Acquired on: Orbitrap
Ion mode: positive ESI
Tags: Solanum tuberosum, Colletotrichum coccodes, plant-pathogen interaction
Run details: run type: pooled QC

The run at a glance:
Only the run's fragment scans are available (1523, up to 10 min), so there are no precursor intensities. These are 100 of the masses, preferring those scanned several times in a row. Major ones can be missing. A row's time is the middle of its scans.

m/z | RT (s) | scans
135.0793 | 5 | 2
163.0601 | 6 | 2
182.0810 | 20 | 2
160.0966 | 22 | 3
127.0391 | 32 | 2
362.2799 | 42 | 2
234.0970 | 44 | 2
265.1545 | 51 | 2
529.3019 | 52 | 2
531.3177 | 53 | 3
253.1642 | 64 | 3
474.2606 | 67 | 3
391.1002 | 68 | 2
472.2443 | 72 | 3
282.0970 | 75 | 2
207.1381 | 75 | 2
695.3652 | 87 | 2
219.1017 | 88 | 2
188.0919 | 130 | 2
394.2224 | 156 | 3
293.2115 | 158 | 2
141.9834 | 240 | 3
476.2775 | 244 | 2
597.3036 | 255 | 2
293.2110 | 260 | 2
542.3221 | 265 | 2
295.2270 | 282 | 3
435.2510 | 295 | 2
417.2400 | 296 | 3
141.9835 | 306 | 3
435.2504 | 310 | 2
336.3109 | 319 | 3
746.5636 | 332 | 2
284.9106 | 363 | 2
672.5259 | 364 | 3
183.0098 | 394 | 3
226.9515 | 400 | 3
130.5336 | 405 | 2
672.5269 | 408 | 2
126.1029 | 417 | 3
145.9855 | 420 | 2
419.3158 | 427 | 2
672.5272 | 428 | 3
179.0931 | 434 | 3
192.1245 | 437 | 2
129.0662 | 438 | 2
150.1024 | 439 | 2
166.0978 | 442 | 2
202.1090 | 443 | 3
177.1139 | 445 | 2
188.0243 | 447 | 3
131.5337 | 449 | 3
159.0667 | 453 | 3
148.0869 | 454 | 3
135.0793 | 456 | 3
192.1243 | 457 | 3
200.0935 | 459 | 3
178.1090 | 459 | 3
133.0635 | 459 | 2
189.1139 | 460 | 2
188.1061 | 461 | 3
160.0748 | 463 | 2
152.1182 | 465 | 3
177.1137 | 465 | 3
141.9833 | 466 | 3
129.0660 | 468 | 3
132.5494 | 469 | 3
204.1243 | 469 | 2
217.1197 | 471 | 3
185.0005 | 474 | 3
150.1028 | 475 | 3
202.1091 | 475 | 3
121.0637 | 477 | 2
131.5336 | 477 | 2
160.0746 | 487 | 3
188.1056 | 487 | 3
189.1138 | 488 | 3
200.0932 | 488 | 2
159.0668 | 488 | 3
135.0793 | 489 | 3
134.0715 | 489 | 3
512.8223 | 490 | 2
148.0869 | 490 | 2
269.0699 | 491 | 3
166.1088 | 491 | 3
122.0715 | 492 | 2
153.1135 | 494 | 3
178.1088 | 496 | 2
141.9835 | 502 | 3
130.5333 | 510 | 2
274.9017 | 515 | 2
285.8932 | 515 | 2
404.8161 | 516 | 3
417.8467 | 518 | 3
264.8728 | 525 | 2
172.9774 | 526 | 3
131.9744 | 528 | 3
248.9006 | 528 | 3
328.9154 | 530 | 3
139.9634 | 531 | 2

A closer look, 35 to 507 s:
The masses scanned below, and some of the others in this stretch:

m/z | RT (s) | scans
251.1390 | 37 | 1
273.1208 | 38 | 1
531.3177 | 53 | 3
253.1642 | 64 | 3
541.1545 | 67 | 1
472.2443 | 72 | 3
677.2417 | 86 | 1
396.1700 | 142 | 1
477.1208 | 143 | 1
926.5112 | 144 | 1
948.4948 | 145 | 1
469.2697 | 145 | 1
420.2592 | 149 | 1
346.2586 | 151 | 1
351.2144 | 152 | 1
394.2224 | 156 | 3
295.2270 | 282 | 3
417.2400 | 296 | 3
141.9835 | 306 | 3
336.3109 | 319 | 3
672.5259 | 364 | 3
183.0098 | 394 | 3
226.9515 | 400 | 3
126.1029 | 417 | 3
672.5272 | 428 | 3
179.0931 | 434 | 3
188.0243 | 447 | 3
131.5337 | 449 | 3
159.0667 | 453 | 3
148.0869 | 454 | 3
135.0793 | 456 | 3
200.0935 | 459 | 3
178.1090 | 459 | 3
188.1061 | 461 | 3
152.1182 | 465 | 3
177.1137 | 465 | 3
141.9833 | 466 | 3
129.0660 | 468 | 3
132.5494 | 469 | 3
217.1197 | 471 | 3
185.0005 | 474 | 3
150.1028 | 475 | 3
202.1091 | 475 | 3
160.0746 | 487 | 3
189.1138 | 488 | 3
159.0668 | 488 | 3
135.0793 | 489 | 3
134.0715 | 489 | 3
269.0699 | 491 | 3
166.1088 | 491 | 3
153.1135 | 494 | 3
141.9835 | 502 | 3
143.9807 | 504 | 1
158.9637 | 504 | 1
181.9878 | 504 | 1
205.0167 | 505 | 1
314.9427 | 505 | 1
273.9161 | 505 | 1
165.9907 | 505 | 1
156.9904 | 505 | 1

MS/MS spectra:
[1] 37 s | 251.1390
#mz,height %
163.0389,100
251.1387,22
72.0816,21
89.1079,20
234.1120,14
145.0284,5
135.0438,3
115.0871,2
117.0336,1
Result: Neutral formula C13H18N2O3 ([M+H]+); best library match Caffeoyl putrescin, SMILES NCCCCNC(=O)C=Cc1ccc(O)c(O)c1. Class: Phenylpropanoids and polyketides / Cinnamic acids and derivatives.
Annotated peaks:
m/z 251.1387 C13H19N2O3+ precursor
m/z 234.1120 C13H16NO3+
m/z 163.0389 C9H7O3+ caffeoyl acylium
m/z 135.0438 C8H7O2+ (piece *C=Cc1ccc(O)c(O)c1)
m/z 117.0336 C8H5O+
m/z 115.0871 C5H11N2O+ (piece *C(=O)NCCCCN)
m/z 89.1079 C4H13N2+ (piece *NCCCCN)
m/z 72.0816 C4H10N+ (piece *CCCCN)

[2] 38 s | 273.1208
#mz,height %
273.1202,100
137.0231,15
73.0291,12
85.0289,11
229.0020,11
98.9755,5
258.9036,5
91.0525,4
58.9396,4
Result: Elutes with scan 1, and together they fit one molecule, C13H18N2O3, as [M+H]+ there and [M+Na]+ here. So this ion is probably C13H18N2NaO3+.
Chance of each structure for C13H18N2O3 [M+Na]+:
0.46 Lacosamide, COCC(NC(C)=O)C(=O)NCc1ccccc1
0.54 none of these
Annotated peaks:
m/z 273.1202 C13H18N2NaO3+ precursor
m/z 137.0231 C7H5O3+
m/z 85.0289 C4H5O2+
m/z 73.0291 C3H5O2+

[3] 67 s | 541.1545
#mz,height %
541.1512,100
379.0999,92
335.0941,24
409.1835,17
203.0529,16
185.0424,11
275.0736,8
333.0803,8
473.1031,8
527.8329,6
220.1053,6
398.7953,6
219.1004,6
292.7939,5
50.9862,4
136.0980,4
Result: Likely formula C22H30O14 ([M+Na]+, ion C22H30NaO14+). (p = 0.96).
Annotated peaks:
m/z 541.1512 C22H30NaO14+ precursor
m/z 409.1835 C19H30NaO8+
m/z 379.0999 C16H20NaO9+
m/z 335.0941 C11H20NaO10+
m/z 275.0736 C9H16NaO8+
m/z 219.1004 C11H16NaO3+
m/z 203.0529 C6H12NaO6+
m/z 185.0424 C6H10NaO5+

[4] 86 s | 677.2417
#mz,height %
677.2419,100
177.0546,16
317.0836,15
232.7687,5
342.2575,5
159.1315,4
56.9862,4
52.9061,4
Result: Likely formula C31H42O15 ([M+Na]+, ion C31H42NaO15+). (p = 0.90). Likely class: Lignan glycosides. This ion alone may not settle the call.
Annotated peaks:
m/z 677.2419 C31H42NaO15+ precursor
m/z 342.2575 C23H34O2+•
m/z 317.0836 C11H18NaO9+
m/z 177.0546 C10H9O3+

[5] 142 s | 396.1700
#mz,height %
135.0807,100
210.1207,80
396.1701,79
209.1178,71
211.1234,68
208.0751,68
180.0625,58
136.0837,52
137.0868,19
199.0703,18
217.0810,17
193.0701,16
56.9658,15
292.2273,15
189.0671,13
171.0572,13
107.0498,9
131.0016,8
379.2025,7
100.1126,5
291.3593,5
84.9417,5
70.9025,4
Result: Low-mass fragments fit 107.0498 C7H7O+, 100.1126 C6H14N+.

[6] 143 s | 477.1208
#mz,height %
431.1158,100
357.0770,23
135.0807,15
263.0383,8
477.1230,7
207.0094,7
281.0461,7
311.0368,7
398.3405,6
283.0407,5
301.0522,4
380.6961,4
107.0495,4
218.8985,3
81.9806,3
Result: Mass differences fit CH2O2 to 431.1158.

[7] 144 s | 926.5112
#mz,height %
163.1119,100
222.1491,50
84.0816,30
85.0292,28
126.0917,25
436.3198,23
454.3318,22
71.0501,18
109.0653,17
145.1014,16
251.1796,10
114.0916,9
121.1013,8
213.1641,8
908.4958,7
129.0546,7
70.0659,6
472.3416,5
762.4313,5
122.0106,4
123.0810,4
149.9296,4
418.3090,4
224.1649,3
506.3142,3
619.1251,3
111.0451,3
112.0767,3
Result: Likely formula C47H75NO17 ([M+H]+, ion C47H76NO17+). (p = 0.82). Likely class: Steroids and steroid derivatives.
Annotated peaks:
m/z 762.4313 C37H64NO15+
m/z 472.3416 C29H46NO4+
m/z 454.3318 C29H44NO3+
m/z 436.3198 C29H42NO2+
m/z 251.1796 C19H23+
m/z 222.1491 C13H20NO2+
m/z 213.1641 C16H21+
m/z 163.1119 C11H15O+
m/z 145.1014 C11H13+
m/z 129.0546 C6H9O3+
m/z 126.0917 C7H12NO+
m/z 123.0810 C8H11O+
m/z 121.1013 C9H13+
m/z 114.0916 C6H12NO+
m/z 109.0653 C7H9O+
m/z 85.0292 C4H5O2+
m/z 84.0816 C5H10N+
m/z 71.0501 C4H7O+
m/z 70.0659 C4H8N+

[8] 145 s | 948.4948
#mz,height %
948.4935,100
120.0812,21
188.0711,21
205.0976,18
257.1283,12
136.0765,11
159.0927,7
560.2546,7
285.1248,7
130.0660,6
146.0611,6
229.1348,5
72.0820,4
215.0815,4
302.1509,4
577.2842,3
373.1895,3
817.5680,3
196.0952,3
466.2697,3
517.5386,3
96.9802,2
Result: Elutes with scan 7, and together they fit one molecule, C47H75NO17, as [M+H]+ there and [M+Na]+ here. So this ion is probably C47H75NNaO17+.
Annotated peaks:
m/z 948.4935 C47H75NNaO17+ precursor
m/z 373.1895 C21H27NO5+•
m/z 302.1509 C19H21NNaO+
m/z 285.1248 C19H18NaO+
m/z 196.0952 C8H15NNaO3+
m/z 188.0711 C11H10NO2+
m/z 146.0611 C9H8NO+
m/z 136.0765 C8H10NO+
m/z 130.0660 C9H8N+
m/z 120.0812 C8H10N+

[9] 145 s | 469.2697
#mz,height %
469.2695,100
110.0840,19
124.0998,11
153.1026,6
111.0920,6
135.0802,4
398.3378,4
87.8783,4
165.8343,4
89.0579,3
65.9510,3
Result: Low-mass fragments fit 153.1026 C8H13N2O+, 111.0920 C6H11N2+. Tentative formulas, best first: C27H37N2O5+, score 0.13.

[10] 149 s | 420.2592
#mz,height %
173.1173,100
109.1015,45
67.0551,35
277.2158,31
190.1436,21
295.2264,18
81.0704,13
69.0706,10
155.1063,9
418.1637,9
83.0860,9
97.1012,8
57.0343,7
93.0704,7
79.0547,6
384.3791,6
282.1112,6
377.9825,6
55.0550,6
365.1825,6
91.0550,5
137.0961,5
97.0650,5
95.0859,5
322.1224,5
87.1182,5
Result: Best ion formula, uncertain: C20H38NO8+. (p = 0.54).
Annotated peaks:
m/z 295.2264 C18H31O3+
m/z 277.2158 C18H29O2+
m/z 190.1436 C9H20NO3+
m/z 173.1173 C9H17O3+
m/z 155.1063 C9H15O2+
m/z 137.0961 C9H13O+
m/z 109.1015 C8H13+
m/z 97.1012 C7H13+
m/z 97.0650 C6H9O+
m/z 95.0859 C7H11+
m/z 93.0704 C7H9+
m/z 91.0550 C7H7+
m/z 83.0860 C6H11+
m/z 81.0704 C6H9+
m/z 79.0547 C6H7+
m/z 69.0706 C5H9+
m/z 67.0551 C5H7+
m/z 57.0343 C3H5O+
m/z 55.0550 C4H7+

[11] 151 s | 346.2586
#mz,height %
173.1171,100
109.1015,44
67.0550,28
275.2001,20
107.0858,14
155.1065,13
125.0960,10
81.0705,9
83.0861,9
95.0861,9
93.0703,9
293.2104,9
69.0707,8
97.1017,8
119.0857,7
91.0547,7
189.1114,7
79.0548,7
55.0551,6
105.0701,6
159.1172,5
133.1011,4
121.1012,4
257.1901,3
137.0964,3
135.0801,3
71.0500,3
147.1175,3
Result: Likely formula C18H32O5 ([M+NH4]+, ion C18H36NO5+). (p = 0.86). Likely class: Fatty Acyls.
Annotated peaks:
m/z 293.2104 C18H29O3+
m/z 275.2001 C18H27O2+
m/z 189.1114 C9H17O4+
m/z 173.1171 C9H17O3+
m/z 159.1172 C12H15+
m/z 155.1065 C9H15O2+
m/z 133.1011 C10H13+
m/z 125.0960 C8H13O+
m/z 119.0857 C9H11+
m/z 109.1015 C8H13+
m/z 107.0858 C8H11+
m/z 105.0701 C8H9+
m/z 97.1017 C7H13+
m/z 95.0861 C7H11+
m/z 93.0703 C7H9+
m/z 91.0547 C7H7+
m/z 83.0861 C6H11+
m/z 81.0705 C6H9+
m/z 79.0548 C6H7+
m/z 69.0707 C5H9+
m/z 67.0550 C5H7+
m/z 55.0551 C4H7+

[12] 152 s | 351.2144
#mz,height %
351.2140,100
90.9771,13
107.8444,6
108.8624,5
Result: Comes out with scan 11, and the two masses fit one molecule, C18H32O5, as [M+NH4]+ there and [M+Na]+ here. That would make the ion C18H32NaO5+.

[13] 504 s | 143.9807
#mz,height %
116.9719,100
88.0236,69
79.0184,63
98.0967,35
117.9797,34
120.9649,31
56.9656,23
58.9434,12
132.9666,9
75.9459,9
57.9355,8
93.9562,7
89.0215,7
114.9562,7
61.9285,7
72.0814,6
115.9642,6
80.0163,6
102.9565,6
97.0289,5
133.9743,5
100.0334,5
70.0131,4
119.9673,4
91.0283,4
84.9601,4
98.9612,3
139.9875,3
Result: Likely inorganic or metal-containing ion. A better scan would help confirm this. (p = 0.75)

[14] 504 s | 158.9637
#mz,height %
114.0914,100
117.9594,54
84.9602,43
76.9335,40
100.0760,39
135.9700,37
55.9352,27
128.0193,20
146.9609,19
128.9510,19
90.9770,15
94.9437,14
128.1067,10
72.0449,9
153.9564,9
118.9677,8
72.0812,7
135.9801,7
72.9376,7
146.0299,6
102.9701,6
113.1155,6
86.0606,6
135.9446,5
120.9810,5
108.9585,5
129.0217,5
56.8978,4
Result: Likely salt cluster ion. A better scan would help confirm this. (p = 0.78)

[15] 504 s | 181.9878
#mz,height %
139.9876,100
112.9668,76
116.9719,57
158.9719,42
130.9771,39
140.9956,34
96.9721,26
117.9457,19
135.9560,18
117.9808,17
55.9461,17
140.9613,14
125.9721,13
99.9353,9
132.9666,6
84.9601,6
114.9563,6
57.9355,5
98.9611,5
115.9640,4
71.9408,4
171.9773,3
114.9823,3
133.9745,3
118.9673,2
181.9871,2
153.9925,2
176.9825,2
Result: Likely inorganic or metal-containing ion. (p = 0.80)

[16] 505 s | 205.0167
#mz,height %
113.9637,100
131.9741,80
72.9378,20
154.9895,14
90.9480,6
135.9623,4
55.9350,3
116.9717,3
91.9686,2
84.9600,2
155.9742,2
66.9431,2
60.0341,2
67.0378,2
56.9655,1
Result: Likely inorganic or metal-containing ion. (p = 0.80)

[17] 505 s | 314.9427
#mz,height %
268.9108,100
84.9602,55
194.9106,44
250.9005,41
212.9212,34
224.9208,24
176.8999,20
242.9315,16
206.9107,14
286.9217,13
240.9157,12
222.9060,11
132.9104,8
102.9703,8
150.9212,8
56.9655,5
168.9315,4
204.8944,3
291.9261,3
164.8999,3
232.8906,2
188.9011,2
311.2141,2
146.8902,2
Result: Likely inorganic or metal-containing ion. (p = 0.80)

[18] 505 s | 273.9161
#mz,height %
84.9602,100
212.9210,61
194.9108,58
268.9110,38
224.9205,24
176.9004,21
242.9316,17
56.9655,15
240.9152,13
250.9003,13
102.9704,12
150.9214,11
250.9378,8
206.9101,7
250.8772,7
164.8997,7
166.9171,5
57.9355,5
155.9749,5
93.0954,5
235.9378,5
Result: Likely inorganic or metal-containing ion. (p = 0.80)

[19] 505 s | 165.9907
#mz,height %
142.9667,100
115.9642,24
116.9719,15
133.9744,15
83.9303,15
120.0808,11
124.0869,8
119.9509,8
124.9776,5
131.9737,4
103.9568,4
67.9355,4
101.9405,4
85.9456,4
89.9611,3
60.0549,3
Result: Likely inorganic or metal-containing ion. (p = 0.80)

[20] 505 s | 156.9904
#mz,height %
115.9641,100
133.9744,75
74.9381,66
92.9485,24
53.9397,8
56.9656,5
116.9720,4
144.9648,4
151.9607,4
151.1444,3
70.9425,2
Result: Likely inorganic or metal-containing ion. (p = 0.80)

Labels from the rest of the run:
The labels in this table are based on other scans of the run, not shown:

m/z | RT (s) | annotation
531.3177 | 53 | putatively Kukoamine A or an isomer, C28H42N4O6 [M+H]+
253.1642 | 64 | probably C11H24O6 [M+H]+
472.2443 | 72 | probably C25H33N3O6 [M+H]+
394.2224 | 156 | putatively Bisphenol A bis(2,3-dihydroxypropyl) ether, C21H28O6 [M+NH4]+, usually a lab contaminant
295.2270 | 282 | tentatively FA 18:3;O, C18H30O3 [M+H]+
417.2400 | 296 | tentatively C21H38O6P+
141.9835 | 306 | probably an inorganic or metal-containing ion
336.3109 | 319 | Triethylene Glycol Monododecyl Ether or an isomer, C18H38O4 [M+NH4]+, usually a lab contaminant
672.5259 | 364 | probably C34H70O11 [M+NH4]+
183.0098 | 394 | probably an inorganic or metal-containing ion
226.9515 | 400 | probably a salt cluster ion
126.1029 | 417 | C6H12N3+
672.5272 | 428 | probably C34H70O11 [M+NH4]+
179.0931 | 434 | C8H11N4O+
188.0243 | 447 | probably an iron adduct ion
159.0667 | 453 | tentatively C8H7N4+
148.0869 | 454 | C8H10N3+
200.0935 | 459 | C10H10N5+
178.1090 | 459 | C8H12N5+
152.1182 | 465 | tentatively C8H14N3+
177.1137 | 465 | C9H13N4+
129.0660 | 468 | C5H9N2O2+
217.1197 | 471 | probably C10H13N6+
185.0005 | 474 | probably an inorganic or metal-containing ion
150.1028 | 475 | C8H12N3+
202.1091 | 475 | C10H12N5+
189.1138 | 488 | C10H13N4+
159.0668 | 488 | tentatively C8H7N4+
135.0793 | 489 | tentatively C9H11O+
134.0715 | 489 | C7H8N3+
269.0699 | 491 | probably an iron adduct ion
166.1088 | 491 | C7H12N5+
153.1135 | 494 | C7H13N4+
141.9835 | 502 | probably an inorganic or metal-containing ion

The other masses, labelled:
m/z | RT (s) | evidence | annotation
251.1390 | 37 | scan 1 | putatively Caffeoyl putrescin, C13H18N2O3 [M+H]+
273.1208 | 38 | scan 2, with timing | probably [M+Na]+ of the molecule that gives 251.1390 (putatively Caffeoyl putrescin)
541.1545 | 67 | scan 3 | probably C22H30O14 [M+Na]+
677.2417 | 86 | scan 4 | probably C31H42O15 [M+Na]+
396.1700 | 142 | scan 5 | no label
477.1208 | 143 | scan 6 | no label
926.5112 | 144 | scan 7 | probably C47H75NO17 [M+H]+
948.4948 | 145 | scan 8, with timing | probably [M+Na]+ of the molecule that gives 926.5112 (C47H75NO17)
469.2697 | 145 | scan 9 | no label
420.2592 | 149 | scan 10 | tentatively C20H38NO8+
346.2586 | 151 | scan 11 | probably C18H32O5 [M+NH4]+
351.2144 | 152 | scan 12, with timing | probably [M+Na]+ of the molecule that gives 346.2586 (C18H32O5)
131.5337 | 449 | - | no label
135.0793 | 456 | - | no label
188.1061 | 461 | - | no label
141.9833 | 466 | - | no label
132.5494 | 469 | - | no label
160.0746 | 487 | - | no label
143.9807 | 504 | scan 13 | probably an inorganic or metal-containing ion
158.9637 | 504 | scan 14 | probably a salt cluster ion
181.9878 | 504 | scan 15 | probably an inorganic or metal-containing ion
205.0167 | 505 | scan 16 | probably an inorganic or metal-containing ion
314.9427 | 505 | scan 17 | probably an inorganic or metal-containing ion
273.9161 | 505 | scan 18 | probably an inorganic or metal-containing ion
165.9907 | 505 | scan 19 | probably an inorganic or metal-containing ion
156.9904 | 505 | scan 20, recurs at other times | probably an inorganic or metal-containing ion (perhaps background, or a peak's tail)

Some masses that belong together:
- At 37 s, 2 masses probably come from one molecule, putatively Caffeoyl putrescin (C13H18N2O3): 251.1390 [M+H]+ and 273.1208 [M+Na]+.
- At 144 s, 2 masses probably come from one molecule, C47H75NO17: 926.5112 [M+H]+ and 948.4948 [M+Na]+.
- At 151 s, 2 masses probably come from one molecule, C18H32O5: 346.2586 [M+NH4]+ and 351.2144 [M+Na]+.